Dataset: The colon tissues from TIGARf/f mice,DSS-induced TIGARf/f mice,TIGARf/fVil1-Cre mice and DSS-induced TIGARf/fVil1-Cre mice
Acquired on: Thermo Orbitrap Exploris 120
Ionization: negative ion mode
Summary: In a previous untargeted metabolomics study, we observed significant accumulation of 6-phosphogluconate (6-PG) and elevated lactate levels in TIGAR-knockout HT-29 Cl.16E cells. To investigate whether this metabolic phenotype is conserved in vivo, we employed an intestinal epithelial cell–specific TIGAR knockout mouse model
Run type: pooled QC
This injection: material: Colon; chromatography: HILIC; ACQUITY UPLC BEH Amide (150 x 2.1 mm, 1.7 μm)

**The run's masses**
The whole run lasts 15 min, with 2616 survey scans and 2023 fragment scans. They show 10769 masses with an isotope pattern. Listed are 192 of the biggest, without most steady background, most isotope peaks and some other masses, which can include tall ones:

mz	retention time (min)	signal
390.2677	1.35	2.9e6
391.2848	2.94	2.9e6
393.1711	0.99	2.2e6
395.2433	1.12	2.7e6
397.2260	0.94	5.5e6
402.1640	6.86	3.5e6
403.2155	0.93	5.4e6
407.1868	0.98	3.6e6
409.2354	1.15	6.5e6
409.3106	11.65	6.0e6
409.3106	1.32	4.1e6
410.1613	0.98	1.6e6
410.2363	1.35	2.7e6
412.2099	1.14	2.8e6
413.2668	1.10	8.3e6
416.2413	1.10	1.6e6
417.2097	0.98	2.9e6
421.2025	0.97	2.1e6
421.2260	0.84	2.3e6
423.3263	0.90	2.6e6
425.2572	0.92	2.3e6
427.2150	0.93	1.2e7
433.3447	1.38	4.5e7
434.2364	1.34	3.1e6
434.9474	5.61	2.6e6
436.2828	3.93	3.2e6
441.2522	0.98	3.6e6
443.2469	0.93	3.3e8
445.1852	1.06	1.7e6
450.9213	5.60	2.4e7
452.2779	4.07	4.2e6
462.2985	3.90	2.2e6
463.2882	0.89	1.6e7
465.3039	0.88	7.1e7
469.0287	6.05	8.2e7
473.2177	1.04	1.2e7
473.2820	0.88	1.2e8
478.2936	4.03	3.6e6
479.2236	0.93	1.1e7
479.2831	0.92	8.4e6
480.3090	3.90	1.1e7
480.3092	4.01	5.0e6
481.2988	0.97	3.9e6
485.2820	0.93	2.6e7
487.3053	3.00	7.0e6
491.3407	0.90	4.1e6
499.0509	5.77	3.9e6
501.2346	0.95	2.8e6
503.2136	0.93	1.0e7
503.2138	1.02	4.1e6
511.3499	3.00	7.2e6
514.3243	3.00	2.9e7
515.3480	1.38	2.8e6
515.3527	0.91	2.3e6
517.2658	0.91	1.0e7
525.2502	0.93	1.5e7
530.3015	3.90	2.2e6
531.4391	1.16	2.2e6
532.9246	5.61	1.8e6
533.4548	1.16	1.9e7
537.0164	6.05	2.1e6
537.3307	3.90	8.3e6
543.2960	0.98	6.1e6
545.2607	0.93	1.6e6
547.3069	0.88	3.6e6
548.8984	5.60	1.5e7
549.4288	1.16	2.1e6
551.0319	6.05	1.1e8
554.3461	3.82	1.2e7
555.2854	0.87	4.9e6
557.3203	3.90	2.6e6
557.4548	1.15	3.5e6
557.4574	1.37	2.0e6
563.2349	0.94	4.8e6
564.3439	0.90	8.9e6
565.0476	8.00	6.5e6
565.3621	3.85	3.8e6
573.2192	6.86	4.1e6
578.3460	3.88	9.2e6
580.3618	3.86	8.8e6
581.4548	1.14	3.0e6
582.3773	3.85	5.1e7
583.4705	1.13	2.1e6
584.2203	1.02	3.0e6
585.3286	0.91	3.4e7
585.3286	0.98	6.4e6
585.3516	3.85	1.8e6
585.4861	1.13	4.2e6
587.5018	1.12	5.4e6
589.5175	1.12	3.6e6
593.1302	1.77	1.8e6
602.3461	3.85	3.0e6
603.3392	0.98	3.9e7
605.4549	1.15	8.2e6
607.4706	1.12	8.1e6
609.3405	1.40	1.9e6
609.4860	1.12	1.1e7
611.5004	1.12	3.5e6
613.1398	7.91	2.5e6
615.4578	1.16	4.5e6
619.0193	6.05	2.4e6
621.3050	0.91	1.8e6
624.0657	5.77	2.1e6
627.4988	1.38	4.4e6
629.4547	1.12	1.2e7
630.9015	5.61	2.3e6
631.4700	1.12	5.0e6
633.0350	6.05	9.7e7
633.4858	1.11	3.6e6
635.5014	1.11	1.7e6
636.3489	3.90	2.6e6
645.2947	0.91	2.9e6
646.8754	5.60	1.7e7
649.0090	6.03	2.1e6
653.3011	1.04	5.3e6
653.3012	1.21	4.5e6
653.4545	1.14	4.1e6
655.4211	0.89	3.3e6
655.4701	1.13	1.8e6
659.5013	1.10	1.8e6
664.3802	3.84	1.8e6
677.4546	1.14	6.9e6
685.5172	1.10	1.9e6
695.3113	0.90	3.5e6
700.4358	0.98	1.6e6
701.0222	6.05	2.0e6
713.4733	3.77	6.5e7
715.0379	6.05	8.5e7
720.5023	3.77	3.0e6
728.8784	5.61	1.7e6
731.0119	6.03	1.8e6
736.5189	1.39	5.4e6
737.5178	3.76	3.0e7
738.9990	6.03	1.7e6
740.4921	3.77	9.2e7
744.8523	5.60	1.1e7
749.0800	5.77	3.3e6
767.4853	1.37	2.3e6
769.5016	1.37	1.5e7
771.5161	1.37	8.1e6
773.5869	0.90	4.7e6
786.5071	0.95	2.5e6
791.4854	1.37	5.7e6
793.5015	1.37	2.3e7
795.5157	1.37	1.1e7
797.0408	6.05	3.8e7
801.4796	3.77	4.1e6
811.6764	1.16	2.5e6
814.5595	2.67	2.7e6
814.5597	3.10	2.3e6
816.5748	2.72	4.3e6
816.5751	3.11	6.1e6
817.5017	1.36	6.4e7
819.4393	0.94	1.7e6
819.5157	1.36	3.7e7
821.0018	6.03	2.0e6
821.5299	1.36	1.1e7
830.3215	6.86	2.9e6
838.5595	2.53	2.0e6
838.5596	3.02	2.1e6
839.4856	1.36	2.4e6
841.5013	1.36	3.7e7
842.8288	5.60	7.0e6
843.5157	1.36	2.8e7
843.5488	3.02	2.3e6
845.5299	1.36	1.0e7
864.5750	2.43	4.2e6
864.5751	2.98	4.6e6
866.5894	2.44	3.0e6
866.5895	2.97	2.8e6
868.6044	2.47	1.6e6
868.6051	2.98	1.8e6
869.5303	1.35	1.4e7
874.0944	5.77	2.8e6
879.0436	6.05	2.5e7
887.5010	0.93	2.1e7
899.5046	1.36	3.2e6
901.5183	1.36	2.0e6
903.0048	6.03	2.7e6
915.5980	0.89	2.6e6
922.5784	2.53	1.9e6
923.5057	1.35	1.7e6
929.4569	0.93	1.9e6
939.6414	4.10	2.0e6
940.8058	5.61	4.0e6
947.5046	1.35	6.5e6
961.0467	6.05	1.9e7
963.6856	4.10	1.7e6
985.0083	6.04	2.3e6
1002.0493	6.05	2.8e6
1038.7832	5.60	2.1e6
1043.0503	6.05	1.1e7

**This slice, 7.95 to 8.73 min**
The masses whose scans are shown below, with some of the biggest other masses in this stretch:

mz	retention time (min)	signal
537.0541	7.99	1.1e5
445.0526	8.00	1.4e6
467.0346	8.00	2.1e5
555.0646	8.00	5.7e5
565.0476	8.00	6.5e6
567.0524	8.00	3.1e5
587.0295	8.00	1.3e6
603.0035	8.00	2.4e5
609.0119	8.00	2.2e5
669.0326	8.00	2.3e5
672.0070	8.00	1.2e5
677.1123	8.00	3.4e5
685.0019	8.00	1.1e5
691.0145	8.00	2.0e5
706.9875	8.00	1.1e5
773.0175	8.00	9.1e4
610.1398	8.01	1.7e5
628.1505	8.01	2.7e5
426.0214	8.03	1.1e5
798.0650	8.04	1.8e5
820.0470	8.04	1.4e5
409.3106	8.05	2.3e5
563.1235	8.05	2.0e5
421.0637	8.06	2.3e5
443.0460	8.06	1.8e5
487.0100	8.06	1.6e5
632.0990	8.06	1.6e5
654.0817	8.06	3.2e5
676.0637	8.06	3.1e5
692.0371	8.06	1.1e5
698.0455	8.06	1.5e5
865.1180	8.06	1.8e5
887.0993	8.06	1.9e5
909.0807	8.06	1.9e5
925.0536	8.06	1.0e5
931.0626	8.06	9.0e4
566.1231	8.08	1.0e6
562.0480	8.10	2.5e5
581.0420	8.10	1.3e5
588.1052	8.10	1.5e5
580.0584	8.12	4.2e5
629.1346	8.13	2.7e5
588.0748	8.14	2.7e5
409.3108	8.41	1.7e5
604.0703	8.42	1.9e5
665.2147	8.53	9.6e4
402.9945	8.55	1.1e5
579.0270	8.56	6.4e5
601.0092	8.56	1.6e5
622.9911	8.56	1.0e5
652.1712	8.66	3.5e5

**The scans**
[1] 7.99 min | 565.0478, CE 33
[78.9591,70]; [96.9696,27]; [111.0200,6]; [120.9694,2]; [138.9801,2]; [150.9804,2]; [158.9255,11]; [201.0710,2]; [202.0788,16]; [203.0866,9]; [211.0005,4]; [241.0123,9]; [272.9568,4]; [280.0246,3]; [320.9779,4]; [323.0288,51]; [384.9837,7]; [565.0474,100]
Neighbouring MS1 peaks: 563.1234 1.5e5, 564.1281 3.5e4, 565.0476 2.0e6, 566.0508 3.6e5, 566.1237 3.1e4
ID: C15H24N2O17P2, seen as [M-H]-. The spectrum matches Uridine diphosphate glucose, O1C(CO)C(O)C(O)C(O)C1OP(=O)(O)OP(=O)(O)OCC1OC(n2ccc(=O)[nH]c2=O)C(O)C1O (MSI level 2). Isomers are not excluded.
Peak assignments:
- 565.0474: C15H23N2O17P2- (precursor)
- 384.9837: C9H11N2O11P2-
- 323.0288: C9H12N2O9P-
- 320.9779: C6H11O11P2-
- 272.9568: C5H7O9P2-
- 241.0123: C6H10O8P-
- 150.9804: C3H4O5P-
- 138.9801: C2H4O5P-
- 120.9694: C2H2O4P-
- 111.0200: C4H3N2O2-
- 96.9696: H2O4P-
- 78.9591: O3P-

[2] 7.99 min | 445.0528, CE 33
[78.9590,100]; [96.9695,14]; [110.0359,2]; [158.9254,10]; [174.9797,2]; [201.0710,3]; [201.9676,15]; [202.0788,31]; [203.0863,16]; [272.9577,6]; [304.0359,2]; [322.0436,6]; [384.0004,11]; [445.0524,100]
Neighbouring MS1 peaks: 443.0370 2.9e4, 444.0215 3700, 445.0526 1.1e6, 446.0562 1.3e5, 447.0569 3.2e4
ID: C11H20N4O11P2, seen as [M-H]-. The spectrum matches Cdp-ethanolamine, NCCOP(=O)(O)OP(=O)(O)OCC1OC(n2ccc(N)nc2=O)C(O)C1O (MSI level 2).
Peak assignments:
- 445.0524: C11H19N4O11P2- (precursor)
- 384.0004: C9H12N3O10P2- from *P(=O)(O)OP(=O)(O)OCC1OC(n2ccc(N)nc2=O)C(O)C1O
- 322.0436: C9H13N3O8P- from *OP(=O)(O)OCC1OC(n2ccc(N)nc2=O)C(O)C1O
- 304.0359: C7H16NO8P2-
- 272.9577: C5H7O9P2-
- 201.9676: C2H6NO6P2-
- 174.9797: C5H4O5P-
- 110.0359: C4H4N3O- from *n1ccc(N)nc1=O
- 96.9695: H2O4P- dihydrogen phosphate
- 78.9590: O3P- metaphosphate

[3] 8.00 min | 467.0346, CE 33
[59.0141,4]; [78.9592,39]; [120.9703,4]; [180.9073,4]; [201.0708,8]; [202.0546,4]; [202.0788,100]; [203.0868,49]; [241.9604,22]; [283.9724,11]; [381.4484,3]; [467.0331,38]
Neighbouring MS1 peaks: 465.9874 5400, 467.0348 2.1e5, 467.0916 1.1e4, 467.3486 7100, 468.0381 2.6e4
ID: Elutes with scan 2, and the two masses fit one molecule, C11H20N4O11P2, as [M-H]- there and [M+Na-2H]- here. [M+Na-2H]- of C11H20N4O11P2, probably Cdp-ethanolamine, NCCOP(=O)(O)OP(=O)(O)OCC1OC(n2ccc(N)nc2=O)C(O)C1O. (p = 0.76). Likely class: Pyrimidine nucleotides. This ion alone may not settle the call.
Peak assignments:
- 467.0331: C11H18N4NaO11P2- (precursor)
- 120.9703: C2H2O4P-
- 78.9592: O3P- metaphosphate

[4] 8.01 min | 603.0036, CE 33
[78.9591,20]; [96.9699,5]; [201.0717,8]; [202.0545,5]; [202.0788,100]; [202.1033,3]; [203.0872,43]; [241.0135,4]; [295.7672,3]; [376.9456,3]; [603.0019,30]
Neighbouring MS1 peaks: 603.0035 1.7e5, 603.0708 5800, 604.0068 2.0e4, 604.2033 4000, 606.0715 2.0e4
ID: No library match. Candidate ion formulas, none certain: C12H21N4O18P2S-, score 0.10.

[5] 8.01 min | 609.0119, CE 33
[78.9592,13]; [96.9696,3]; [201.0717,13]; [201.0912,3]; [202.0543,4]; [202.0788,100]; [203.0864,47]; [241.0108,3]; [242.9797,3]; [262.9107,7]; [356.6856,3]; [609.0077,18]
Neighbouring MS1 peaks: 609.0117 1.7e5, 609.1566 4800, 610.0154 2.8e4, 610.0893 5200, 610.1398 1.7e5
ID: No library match. Candidate ion formulas, none certain: C14H19N4O19P2-, score 0.86. If right, neutral C14H20N4O19P2, [M-H]-.

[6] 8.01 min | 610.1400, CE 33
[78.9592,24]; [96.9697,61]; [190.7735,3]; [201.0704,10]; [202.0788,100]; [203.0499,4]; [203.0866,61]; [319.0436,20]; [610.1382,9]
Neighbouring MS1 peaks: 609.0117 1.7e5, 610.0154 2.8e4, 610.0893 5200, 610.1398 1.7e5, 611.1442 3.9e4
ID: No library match. Candidate ion formulas, none certain: C19H33NO19P-, score 0.75. If C19H33NO19P-: fragments: 319.0436 C8H16O11P-, 96.9697 H2O4P-, 78.9592 O3P-.

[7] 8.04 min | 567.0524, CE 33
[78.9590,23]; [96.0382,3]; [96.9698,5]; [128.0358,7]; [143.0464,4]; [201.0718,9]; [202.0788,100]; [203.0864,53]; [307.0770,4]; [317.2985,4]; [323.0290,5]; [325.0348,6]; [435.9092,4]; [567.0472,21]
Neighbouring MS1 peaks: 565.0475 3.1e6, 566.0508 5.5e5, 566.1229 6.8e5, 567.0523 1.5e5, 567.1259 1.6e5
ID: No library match. Candidate ion formulas, none certain: C17H21N4O14P2-, score 0.47. The spectrum may be mixed.

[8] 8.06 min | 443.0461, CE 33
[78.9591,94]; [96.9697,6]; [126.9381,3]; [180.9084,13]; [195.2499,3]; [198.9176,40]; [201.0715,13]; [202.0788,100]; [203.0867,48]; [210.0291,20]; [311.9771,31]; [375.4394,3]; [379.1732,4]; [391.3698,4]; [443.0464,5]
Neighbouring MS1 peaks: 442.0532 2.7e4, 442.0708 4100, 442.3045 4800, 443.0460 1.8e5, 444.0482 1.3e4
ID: Probably not a sample metabolite as such: copper adduct ion, CuC12H23NO11Na-. (p = 0.53)

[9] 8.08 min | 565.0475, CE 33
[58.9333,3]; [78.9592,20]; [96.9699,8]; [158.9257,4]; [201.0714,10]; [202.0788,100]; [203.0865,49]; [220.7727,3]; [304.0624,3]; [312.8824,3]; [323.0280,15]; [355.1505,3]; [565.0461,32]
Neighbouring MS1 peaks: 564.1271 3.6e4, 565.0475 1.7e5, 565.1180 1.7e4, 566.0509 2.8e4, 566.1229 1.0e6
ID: Likely formula C15H24N2O17P2 ([M-H]-, ion C15H23N2O17P2-). (p = 0.75).
Peak assignments:
- 565.0461: C15H23N2O17P2- (precursor)
- 323.0280: C9H12N2O9P-
- 96.9699: H2O4P-
- 78.9592: O3P-

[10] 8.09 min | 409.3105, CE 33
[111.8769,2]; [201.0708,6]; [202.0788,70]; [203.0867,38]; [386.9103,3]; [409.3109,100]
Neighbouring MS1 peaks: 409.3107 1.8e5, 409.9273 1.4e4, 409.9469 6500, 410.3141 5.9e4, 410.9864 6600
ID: Likely formula C28H42O2 ([M-H]-, ion C28H41O2-).

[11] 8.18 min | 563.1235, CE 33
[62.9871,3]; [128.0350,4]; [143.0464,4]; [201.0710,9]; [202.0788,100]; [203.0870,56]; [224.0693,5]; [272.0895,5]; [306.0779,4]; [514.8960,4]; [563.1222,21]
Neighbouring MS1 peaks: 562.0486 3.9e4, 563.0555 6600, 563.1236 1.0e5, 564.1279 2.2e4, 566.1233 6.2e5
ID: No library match. Formula: undetermined.

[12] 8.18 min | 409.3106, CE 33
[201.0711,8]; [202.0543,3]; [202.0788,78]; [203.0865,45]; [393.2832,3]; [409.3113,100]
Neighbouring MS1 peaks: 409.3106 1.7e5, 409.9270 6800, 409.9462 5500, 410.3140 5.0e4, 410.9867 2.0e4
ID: Likely formula C28H42O2 ([M-H]-, ion C28H41O2-).

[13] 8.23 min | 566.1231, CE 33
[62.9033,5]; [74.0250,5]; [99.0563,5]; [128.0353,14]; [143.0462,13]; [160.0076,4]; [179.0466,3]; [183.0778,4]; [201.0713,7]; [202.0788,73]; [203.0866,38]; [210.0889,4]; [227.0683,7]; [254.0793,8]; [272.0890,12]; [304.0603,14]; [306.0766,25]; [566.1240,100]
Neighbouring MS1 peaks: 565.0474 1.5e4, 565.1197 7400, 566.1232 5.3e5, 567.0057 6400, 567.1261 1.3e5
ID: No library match. Formula: undetermined. By mass alone: 143.0462 C5H7N2O3-, 128.0353 C5H6NO3-, 99.0563 C4H7N2O-, 74.0250 C2H4NO2-.

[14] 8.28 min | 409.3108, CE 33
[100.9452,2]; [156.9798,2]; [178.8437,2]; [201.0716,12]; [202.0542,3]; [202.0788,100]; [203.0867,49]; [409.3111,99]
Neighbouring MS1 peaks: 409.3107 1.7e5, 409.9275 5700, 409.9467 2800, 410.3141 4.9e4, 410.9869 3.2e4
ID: Best ion formula, uncertain: C28H41O2-.

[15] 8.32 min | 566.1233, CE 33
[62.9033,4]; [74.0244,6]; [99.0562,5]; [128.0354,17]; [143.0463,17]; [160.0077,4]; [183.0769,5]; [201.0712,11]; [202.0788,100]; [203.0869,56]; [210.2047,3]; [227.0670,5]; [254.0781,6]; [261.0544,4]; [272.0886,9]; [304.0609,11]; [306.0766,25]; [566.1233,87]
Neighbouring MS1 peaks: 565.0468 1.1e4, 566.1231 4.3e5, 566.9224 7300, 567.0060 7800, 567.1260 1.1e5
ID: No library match. Candidate ion formulas, none certain: C27H24N3O9S-, score 0.33; C18H24N5O16-, score 0.08. By mass alone: 143.0463 C5H7N2O3-, 128.0354 C5H6NO3-, 74.0244 C2H4NO2-.

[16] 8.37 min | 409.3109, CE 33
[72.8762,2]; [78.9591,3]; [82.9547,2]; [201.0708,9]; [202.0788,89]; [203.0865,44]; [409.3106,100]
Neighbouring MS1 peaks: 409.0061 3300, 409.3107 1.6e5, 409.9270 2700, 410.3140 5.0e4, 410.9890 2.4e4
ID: Best ion formula, uncertain: C28H41O2-.

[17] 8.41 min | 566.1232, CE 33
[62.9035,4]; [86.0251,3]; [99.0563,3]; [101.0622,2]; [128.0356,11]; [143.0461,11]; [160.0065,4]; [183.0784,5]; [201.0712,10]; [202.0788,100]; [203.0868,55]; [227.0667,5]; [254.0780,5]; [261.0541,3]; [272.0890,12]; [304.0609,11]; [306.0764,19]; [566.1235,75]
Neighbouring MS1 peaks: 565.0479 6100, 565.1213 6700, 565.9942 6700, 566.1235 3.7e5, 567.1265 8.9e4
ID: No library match. Candidate ion formulas, none certain: C18H24N5O16-, score 0.12. By mass alone: 143.0461 C5H7N2O3-, 128.0356 C5H6NO3-.

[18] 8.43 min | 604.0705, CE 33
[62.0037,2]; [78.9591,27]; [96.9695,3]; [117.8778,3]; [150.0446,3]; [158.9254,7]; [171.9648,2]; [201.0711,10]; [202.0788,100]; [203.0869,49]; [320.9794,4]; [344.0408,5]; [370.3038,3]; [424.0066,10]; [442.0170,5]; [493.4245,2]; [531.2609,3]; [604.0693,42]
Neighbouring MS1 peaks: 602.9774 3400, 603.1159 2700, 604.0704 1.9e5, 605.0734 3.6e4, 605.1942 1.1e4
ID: Likely formula C16H25N5O16P2 ([M-H]-, ion C16H24N5O16P2-). (p = 0.97).
Peak assignments:
- 604.0693: C16H24N5O16P2- (precursor)
- 442.0170: C10H14N5O11P2-
- 424.0066: C10H12N5O10P2-
- 78.9591: O3P-

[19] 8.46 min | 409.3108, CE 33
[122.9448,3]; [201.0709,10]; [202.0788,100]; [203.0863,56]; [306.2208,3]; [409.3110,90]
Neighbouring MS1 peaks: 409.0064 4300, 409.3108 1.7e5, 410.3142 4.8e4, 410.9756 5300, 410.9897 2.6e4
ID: Likely formula C28H42O2 ([M-H]-, ion C28H41O2-).

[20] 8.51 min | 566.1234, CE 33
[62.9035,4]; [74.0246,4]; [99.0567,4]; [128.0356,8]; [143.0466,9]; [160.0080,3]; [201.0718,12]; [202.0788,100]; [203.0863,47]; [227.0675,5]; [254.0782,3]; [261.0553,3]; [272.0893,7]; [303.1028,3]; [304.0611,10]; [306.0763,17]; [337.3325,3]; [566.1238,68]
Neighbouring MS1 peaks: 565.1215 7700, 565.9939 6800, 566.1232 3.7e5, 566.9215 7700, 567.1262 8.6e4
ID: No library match. Formula: undetermined. By mass alone: 143.0466 C5H7N2O3-, 128.0356 C5H6NO3-.

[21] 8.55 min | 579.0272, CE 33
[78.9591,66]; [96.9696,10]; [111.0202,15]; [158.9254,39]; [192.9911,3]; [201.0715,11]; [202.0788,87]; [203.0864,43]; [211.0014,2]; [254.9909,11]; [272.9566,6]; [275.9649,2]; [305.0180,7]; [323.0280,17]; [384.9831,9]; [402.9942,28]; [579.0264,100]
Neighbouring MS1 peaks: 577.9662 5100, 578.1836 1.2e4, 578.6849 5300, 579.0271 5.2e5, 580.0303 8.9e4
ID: Likely formula C15H22N2O18P2 ([M-H]-, ion C15H21N2O18P2-). (p = 0.99).
Peak assignments:
- 579.0264: C15H21N2O18P2- (precursor)
- 402.9942: C9H13N2O12P2-
- 384.9831: C13H8NO11P-•
- 323.0280: C9H12N2O9P-
- 305.0180: C9H10N2O8P-
- 272.9566: C5H7O9P2-
- 254.9909: C6H8O9P-
- 111.0202: C4H3N2O2-
- 96.9696: H2O4P-
- 78.9591: O3P-

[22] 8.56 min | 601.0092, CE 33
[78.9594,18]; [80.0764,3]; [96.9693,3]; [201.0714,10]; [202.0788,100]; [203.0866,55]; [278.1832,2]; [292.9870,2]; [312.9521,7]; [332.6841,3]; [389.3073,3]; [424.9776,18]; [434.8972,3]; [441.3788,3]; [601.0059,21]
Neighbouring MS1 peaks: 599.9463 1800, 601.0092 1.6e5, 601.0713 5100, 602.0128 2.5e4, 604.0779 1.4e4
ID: Comes out with scan 21, and together they fit one molecule, C15H22N2O18P2, as [M-H]- there and [M+Na-2H]- here. That would make the ion C15H20N2NaO18P2-.
Peak assignments:
- 601.0059: C15H20N2NaO18P2- (precursor)
- 424.9776: C9H12N2NaO12P2-
- 78.9594: O3P-

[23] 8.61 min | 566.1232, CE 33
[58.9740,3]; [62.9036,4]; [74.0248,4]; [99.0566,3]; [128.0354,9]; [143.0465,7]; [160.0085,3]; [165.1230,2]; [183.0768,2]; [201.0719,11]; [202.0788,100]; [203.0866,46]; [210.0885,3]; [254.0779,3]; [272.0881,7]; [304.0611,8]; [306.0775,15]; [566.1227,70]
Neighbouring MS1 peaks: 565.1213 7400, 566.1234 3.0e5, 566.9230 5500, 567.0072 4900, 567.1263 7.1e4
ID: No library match. Candidate ion formulas, none certain: C18H24N5O16-, score 0.13. By mass alone: 143.0465 C5H7N2O3-, 128.0354 C5H6NO3-.

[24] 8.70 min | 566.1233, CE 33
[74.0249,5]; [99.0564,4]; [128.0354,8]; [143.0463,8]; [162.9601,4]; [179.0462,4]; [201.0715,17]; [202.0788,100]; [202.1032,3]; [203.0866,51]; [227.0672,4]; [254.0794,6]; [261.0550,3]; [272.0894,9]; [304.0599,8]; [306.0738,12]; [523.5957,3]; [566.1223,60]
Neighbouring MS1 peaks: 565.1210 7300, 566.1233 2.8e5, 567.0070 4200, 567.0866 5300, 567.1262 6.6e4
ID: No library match. Candidate ion formulas, none certain: C27H24N3O9S-, score 0.28. By mass alone: 143.0463 C5H7N2O3-, 128.0354 C5H6NO3-, 74.0249 C2H4NO2-.

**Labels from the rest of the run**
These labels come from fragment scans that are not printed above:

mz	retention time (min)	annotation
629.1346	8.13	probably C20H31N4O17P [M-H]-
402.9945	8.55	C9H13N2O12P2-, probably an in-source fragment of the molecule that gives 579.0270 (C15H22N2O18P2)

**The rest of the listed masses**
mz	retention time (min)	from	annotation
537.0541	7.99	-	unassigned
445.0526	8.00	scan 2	putatively Cdp-ethanolamine, C11H20N4O11P2 [M-H]-
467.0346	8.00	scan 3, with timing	probably [M+Na-2H]- of the molecule that gives 445.0526 (putatively Cdp-ethanolamine)
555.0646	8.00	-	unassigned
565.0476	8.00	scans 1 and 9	putatively Uridine diphosphate glucose or an isomer, C15H24N2O17P2 [M-H]-
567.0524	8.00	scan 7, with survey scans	probably an isotope peak of 565.0476
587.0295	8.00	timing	probably [M+Na-2H]- of the molecule that gives 565.0476 (putatively Uridine diphosphate glucose or an isomer)
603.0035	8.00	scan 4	unassigned
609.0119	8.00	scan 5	unassigned
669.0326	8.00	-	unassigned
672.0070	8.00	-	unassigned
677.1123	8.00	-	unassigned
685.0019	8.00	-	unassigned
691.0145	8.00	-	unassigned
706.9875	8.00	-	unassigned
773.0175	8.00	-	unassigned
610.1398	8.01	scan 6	unassigned
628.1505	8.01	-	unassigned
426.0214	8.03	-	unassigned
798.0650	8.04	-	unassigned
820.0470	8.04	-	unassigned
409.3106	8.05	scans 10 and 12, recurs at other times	probably C28H42O2 [M-H]- (perhaps background, or a peak's tail)
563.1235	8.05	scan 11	unassigned
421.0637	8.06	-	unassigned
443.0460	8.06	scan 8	probably a copper adduct ion
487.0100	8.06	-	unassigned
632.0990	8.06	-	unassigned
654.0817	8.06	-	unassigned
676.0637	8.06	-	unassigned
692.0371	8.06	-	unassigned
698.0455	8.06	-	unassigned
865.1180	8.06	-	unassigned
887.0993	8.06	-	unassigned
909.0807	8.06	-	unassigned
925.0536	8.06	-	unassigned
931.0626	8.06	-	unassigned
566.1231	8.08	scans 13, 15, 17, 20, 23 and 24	unassigned
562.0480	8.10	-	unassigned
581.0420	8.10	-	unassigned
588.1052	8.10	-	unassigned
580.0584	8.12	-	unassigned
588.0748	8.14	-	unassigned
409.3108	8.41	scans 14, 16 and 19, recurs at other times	probably C28H42O2 [M-H]- (perhaps background, or a peak's tail)
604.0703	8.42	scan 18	probably C16H25N5O16P2 [M-H]-
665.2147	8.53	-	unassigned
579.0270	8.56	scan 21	probably C15H22N2O18P2 [M-H]-
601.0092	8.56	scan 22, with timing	probably [M+Na-2H]- of the molecule that gives 579.0270 (C15H22N2O18P2)
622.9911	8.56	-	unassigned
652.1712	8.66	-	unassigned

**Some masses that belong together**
- At 8.00 min, 2 masses probably come from one molecule, putatively Uridine diphosphate glucose or an isomer (C15H24N2O17P2): 565.0476 [M-H]- and 587.0295 [M+Na-2H]-.
- At 8.00 min, 2 masses probably come from one molecule, putatively Cdp-ethanolamine (C11H20N4O11P2): 445.0526 [M-H]- and 467.0346 [M+Na-2H]-.
- At 8.56 min, 3 masses probably come from one molecule, C15H22N2O18P2: 579.0270 [M-H]-, 601.0092 [M+Na-2H]- and 402.9945 fragment.